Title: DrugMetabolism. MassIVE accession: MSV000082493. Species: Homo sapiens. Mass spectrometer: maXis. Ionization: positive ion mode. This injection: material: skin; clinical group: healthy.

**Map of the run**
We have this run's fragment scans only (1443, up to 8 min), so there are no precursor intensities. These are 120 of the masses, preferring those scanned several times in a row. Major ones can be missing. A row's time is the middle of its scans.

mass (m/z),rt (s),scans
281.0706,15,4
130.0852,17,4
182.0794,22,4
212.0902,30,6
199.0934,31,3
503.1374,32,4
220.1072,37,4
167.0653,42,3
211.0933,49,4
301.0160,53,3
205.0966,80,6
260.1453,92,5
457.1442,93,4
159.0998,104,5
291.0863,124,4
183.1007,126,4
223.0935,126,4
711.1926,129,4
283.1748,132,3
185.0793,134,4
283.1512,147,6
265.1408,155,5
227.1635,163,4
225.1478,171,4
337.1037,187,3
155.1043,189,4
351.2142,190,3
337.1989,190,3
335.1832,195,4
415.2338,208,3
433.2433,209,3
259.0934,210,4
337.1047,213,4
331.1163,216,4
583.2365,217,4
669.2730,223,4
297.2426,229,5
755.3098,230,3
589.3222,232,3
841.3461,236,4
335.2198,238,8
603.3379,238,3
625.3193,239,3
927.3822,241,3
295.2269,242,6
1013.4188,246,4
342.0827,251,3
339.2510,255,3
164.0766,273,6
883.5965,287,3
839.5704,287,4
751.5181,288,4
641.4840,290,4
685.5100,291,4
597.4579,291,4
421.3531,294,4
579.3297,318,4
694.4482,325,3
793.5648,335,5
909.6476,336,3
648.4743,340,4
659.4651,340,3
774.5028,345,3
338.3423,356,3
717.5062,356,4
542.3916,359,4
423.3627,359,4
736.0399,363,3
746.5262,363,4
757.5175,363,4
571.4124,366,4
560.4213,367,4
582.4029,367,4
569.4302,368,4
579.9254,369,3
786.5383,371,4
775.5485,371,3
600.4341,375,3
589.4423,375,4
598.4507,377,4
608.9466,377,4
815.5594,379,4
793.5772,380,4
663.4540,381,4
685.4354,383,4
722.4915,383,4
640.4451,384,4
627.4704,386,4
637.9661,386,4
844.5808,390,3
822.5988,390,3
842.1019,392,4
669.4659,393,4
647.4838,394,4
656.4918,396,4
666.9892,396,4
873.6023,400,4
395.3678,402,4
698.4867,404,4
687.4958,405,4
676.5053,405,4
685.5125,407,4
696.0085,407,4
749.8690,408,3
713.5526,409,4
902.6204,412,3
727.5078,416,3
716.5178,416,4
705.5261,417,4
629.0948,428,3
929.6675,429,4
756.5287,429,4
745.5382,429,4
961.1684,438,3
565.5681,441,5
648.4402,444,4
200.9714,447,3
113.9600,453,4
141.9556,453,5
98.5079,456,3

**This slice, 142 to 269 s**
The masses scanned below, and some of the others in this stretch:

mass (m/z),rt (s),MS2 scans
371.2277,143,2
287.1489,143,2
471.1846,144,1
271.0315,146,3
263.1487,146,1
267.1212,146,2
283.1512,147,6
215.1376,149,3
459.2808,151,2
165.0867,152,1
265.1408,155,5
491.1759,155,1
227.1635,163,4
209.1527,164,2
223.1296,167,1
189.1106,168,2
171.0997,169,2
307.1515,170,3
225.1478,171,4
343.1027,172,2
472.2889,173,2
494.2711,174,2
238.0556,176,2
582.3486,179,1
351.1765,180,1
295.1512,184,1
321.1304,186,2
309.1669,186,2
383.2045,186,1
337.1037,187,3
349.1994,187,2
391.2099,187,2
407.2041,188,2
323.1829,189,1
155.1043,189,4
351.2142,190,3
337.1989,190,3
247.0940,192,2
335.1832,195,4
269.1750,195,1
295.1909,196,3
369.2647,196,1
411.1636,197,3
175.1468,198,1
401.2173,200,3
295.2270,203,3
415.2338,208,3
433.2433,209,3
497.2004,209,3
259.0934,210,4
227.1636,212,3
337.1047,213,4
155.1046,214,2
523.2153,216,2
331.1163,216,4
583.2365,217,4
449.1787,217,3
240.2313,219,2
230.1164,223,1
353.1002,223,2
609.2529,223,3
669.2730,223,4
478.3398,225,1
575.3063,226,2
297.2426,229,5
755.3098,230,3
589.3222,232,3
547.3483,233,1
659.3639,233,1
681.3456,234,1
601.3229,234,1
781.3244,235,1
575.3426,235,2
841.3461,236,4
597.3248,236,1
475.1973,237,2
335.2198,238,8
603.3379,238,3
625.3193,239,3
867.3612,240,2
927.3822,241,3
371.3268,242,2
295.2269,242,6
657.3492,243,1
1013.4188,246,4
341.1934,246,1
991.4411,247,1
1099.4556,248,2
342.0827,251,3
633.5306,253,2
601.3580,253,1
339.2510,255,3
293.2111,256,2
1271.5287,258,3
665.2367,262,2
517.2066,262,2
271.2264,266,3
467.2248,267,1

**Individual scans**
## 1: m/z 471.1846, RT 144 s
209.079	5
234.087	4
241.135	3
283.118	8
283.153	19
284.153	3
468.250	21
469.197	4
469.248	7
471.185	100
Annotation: Best ion formula, uncertain: C20H32NaO11+. This spectrum alone may not be enough to confirm it.

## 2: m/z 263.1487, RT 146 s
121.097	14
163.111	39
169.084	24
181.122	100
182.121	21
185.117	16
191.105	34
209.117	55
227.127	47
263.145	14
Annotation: Ion C12H23O6+, likely [M+H]+ of C12H22O6; structure open.
Peak assignments:
163.111 C11H15O+
169.084 C9H13O3+
181.122 C11H17O2+
185.117 C10H17O3+
191.105 C12H15O2+
209.117 C12H17O3+
227.127 C12H19O4+
263.145 precursor

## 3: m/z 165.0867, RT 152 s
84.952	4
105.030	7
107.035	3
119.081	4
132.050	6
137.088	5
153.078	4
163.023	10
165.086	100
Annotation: Best ion formula, uncertain: C8H14NaO2+. This ion alone may not settle the call.

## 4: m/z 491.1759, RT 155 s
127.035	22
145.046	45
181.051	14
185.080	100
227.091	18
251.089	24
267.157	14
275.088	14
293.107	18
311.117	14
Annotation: Ion C21H31O13+, likely [M+H]+ of C21H30O13; structure open.

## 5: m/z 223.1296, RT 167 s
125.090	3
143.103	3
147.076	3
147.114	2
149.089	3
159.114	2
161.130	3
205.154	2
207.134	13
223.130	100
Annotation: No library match. No formula scored well. Mass differences fit CH2O2 + H2O to 159.114.

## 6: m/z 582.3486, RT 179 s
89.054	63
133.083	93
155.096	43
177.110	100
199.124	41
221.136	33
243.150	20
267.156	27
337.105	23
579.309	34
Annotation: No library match. No formula scored well.

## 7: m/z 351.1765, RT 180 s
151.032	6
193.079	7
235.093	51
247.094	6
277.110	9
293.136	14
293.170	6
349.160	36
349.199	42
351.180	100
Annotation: Best ion formula, uncertain: C17H28NaO6+. This spectrum alone may not be enough to confirm it.

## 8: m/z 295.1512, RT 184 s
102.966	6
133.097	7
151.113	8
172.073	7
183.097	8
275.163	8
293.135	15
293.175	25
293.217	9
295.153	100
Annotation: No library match. No formula scored well. Mass differences fit C6H10O5 to 133.097.

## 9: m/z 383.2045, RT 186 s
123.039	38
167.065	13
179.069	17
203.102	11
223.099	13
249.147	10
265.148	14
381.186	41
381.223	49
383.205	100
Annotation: Best ion formula, uncertain: C18H32NaO7+. This spectrum alone may not be enough to confirm it.

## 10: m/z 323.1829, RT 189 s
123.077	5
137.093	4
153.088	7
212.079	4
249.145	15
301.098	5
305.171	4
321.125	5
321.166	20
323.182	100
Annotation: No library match. No formula scored well. Mass differences fit H2O to 305.171.

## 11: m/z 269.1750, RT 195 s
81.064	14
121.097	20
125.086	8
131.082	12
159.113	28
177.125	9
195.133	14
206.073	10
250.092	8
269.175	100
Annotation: Best ion formula, uncertain: C15H25O4+.

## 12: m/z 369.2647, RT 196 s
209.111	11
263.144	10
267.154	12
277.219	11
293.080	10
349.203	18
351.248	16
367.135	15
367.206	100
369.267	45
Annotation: Best ion formula, uncertain: C21H37O5+. This scan alone may not settle the call. Some main peaks are unassigned, so the spectrum may be mixed.

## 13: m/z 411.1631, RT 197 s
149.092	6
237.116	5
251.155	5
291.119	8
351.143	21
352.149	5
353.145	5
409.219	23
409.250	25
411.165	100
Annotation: Best ion formula, uncertain: C18H28NaO9+. This scan alone may not settle the call.

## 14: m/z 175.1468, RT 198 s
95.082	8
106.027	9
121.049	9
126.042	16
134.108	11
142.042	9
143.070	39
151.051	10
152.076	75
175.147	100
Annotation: Best ion formula, uncertain: C13H19+. This ion alone may not settle the call. Some main peaks are unassigned, so the spectrum may be mixed.

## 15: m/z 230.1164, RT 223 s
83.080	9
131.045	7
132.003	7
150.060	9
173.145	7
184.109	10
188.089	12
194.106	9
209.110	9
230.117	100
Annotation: Best ion formula, uncertain: C14H16NO2+. This scan alone may not settle the call.

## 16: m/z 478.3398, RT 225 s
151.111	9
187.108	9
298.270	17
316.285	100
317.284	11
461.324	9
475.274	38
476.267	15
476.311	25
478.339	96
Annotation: A weak lead: HexCer 18:0;O2, C24H47NO8, [M+H]+. This scan alone may not settle the call.
Peak assignments:
151.111 C10H15O+
298.270 C18H36NO2+
316.285 C18H38NO3+
317.284 C22H37O+
478.339 precursor

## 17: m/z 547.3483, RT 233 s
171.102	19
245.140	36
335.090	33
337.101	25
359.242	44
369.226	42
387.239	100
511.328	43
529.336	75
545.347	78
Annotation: Best ion formula, uncertain: C28H51O10+.
Peak assignments:
171.102 C9H15O3+
359.242 C19H35O6+
369.226 C20H33O6+
387.239 C20H35O7+
511.328 C28H47O8+
529.336 C28H49O9+

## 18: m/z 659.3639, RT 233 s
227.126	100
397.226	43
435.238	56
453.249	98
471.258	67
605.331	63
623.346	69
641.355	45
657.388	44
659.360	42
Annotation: Best ion formula, uncertain: C33H55O13+.
Peak assignments:
227.126 C12H19O4+
435.238 C24H35O7+
453.249 C24H37O8+
471.258 C24H39O9+
605.331 C33H49O10+
623.346 C33H51O11+
641.355 C33H53O12+
659.360 precursor

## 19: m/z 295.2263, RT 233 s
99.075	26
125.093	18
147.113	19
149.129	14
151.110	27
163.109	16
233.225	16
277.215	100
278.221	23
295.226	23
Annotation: The ion is C18H31O3+.

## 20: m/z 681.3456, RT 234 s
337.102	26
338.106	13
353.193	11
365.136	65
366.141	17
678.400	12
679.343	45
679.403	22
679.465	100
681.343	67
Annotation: Best ion formula, uncertain: C33H54NaO13+. This ion alone may not settle the call.

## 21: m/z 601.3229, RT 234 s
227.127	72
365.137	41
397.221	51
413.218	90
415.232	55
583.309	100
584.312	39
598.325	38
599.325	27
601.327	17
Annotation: Best ion formula, uncertain: C30H49O12+.
Peak assignments:
227.127 C12H19O4+
397.221 C21H33O7+
413.218 C21H33O8+
415.232 C21H35O8+
583.309 C30H47O11+

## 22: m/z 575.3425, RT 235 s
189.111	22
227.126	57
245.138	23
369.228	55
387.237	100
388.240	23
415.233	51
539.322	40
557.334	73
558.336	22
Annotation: Best ion formula, uncertain: C29H51O11+.
Peak assignments:
189.111 C9H17O4+
227.126 C12H19O4+
245.138 C12H21O5+
369.228 C20H33O6+
387.237 C20H35O7+
415.233 C21H35O8+
539.322 C29H47O9+
557.334 C29H49O10+

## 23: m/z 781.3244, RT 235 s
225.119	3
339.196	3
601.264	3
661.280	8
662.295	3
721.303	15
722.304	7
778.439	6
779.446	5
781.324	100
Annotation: Best ion formula, uncertain: C36H54NaO17+.
Peak assignments:
339.196 C22H27O3+
781.324 precursor

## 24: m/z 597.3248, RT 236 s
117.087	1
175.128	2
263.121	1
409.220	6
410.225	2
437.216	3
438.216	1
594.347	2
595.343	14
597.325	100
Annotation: The ion is C29H50NaO11+. This scan alone may not settle the call.

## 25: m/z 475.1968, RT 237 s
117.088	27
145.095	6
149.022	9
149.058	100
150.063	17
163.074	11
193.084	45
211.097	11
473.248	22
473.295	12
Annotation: Ion C25H31O9+, likely [M+H]+ of C25H30O9; structure open. This scan alone may not settle the call.
Peak assignments:
149.022 C8H5O3+
149.058 C9H9O2+
163.074 C10H11O2+
193.084 C11H13O3+
211.097 C11H15O4+

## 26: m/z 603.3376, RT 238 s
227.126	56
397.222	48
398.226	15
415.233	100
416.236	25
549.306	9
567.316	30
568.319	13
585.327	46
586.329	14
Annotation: Best ion formula, uncertain: C30H51O12+.
Peak assignments:
227.126 C12H19O4+
397.222 C21H33O7+
415.233 C21H35O8+
549.306 C30H45O9+
567.316 C30H47O10+
585.327 C30H49O11+

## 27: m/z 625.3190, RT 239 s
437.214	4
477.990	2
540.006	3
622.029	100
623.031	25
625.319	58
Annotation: Best ion formula, uncertain: C30H50NaO12+. This ion alone may not settle the call. Some main peaks are unassigned, so the spectrum may be mixed.

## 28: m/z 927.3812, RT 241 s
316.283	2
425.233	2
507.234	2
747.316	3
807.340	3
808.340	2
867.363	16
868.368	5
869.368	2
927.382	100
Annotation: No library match. No formula scored well. Mass differences fit C2H4O2 to 867.363, C6H12O6 to 747.316.

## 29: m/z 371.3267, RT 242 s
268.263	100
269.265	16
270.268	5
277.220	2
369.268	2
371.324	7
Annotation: Best ion formula, uncertain: C21H43N2O3+.
Peak assignments:
268.263 C17H34NO+
371.324 precursor

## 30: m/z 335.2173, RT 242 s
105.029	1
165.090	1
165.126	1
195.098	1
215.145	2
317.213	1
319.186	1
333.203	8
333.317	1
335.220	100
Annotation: Best ion formula, uncertain: C18H32NaO4+. This scan alone may not settle the call.

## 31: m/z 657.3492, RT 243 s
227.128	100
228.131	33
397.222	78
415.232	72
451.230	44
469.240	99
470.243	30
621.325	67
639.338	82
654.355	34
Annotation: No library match. Ranked ion formulas (unconfirmed): C31H54NaO13+, score 0.28; C34H49N4O9+, score 0.17. Mass differences fit H2O to 639.338, 2 H2O to 621.325.

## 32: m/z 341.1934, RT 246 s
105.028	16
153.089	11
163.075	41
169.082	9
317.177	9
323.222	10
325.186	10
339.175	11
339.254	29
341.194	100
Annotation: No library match. No formula scored well.

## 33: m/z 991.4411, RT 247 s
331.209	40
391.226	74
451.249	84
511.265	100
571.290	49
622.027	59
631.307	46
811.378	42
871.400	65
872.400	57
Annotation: Best ion formula, uncertain: C46H71O23+. This ion alone may not settle the call.
Peak assignments:
331.209 C17H31O6+
391.226 C26H31O3+
631.307 C34H47O11+
871.400 C42H63O19+

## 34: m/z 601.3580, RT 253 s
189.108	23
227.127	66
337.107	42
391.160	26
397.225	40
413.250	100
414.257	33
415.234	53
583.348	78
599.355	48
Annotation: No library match. Ranked ion formulas (unconfirmed): C32H49N4O7+, score 0.13. Mass differences fit H2O to 583.348.

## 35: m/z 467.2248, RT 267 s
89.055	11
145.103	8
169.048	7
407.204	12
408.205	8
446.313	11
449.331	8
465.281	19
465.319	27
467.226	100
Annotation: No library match. No formula scored well. Mass differences fit C2H4O2 to 407.204.

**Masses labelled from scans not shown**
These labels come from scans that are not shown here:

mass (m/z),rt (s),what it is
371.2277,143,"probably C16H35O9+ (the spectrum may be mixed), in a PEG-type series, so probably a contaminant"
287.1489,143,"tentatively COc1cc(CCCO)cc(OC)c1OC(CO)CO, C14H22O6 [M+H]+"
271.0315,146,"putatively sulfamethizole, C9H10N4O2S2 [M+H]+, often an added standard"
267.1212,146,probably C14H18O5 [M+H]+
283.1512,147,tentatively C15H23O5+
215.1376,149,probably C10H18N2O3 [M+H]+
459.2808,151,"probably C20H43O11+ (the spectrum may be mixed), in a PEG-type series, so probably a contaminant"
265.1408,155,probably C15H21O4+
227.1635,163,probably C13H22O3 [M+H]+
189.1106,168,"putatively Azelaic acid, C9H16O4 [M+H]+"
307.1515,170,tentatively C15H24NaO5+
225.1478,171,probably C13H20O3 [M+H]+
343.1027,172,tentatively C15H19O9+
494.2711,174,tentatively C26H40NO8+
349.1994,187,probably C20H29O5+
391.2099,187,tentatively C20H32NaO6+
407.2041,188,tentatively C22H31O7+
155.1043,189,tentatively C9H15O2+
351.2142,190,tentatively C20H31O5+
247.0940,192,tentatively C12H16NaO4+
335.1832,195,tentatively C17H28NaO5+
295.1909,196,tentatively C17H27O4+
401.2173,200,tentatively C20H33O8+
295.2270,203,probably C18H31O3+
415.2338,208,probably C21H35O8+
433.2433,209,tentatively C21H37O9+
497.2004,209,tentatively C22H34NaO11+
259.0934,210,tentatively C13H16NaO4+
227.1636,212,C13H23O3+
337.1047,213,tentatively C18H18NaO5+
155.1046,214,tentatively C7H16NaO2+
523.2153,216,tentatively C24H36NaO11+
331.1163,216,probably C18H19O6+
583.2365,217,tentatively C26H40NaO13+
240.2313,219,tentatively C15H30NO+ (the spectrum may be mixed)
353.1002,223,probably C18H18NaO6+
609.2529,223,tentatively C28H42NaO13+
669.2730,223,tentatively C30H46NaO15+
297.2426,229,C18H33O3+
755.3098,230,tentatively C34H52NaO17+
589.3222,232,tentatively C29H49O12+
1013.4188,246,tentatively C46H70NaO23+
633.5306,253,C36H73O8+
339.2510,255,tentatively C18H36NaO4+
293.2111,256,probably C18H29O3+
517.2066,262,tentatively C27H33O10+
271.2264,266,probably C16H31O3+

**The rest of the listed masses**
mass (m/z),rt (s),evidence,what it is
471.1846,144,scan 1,tentatively C20H32NaO11+
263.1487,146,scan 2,probably C12H22O6 [M+H]+
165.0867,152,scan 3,tentatively C8H14NaO2+
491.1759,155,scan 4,probably C21H30O13 [M+H]+
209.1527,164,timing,probably [M+H-H2O]+ of the molecule that gives 227.1635 (C13H22O3)
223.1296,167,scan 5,no label
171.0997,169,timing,probably [M+H-H2O]+ of the molecule that gives 189.1106 (putatively Azelaic acid)
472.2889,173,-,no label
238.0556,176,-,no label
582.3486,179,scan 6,no label
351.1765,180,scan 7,tentatively C17H28NaO6+
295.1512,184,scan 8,no label
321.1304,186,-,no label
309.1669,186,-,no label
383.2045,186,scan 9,tentatively C18H32NaO7+
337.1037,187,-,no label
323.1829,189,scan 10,no label
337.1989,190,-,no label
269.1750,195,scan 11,tentatively C15H25O4+
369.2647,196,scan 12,tentatively C21H37O5+ (the spectrum may be mixed)
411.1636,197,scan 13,tentatively C18H28NaO9+
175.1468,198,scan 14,tentatively C13H19+ (the spectrum may be mixed)
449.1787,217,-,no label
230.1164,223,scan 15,tentatively C14H16NO2+
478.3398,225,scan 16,"tentatively HexCer 18:0;O2, C24H47NO8 [M+H]+"
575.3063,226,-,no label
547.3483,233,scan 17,tentatively C28H51O10+
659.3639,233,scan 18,tentatively C33H55O13+
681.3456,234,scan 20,tentatively C33H54NaO13+
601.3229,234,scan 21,tentatively C30H49O12+
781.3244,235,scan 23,tentatively C36H54NaO17+
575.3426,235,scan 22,tentatively C29H51O11+
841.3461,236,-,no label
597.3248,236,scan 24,probably C29H50NaO11+
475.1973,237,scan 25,probably C25H30O9 [M+H]+
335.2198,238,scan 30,tentatively C18H32NaO4+
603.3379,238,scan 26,tentatively C30H51O12+
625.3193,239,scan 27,tentatively C30H50NaO12+ (the spectrum may be mixed)
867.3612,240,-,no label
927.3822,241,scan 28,no label
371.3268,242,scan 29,tentatively C21H43N2O3+
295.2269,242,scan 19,probably C18H31O3+
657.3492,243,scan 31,no label
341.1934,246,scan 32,no label
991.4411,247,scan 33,tentatively C46H71O23+
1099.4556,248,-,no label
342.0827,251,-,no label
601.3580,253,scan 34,no label
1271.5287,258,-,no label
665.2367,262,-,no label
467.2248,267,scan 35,no label

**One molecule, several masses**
- At 163 s, 2 masses probably come from one molecule, C13H22O3: 227.1635 [M+H]+ and 209.1527 [M+H-H2O]+.
- At 168 s, 2 masses probably come from one molecule, putatively Azelaic acid (C9H16O4): 189.1106 [M+H]+ and 171.0997 [M+H-H2O]+.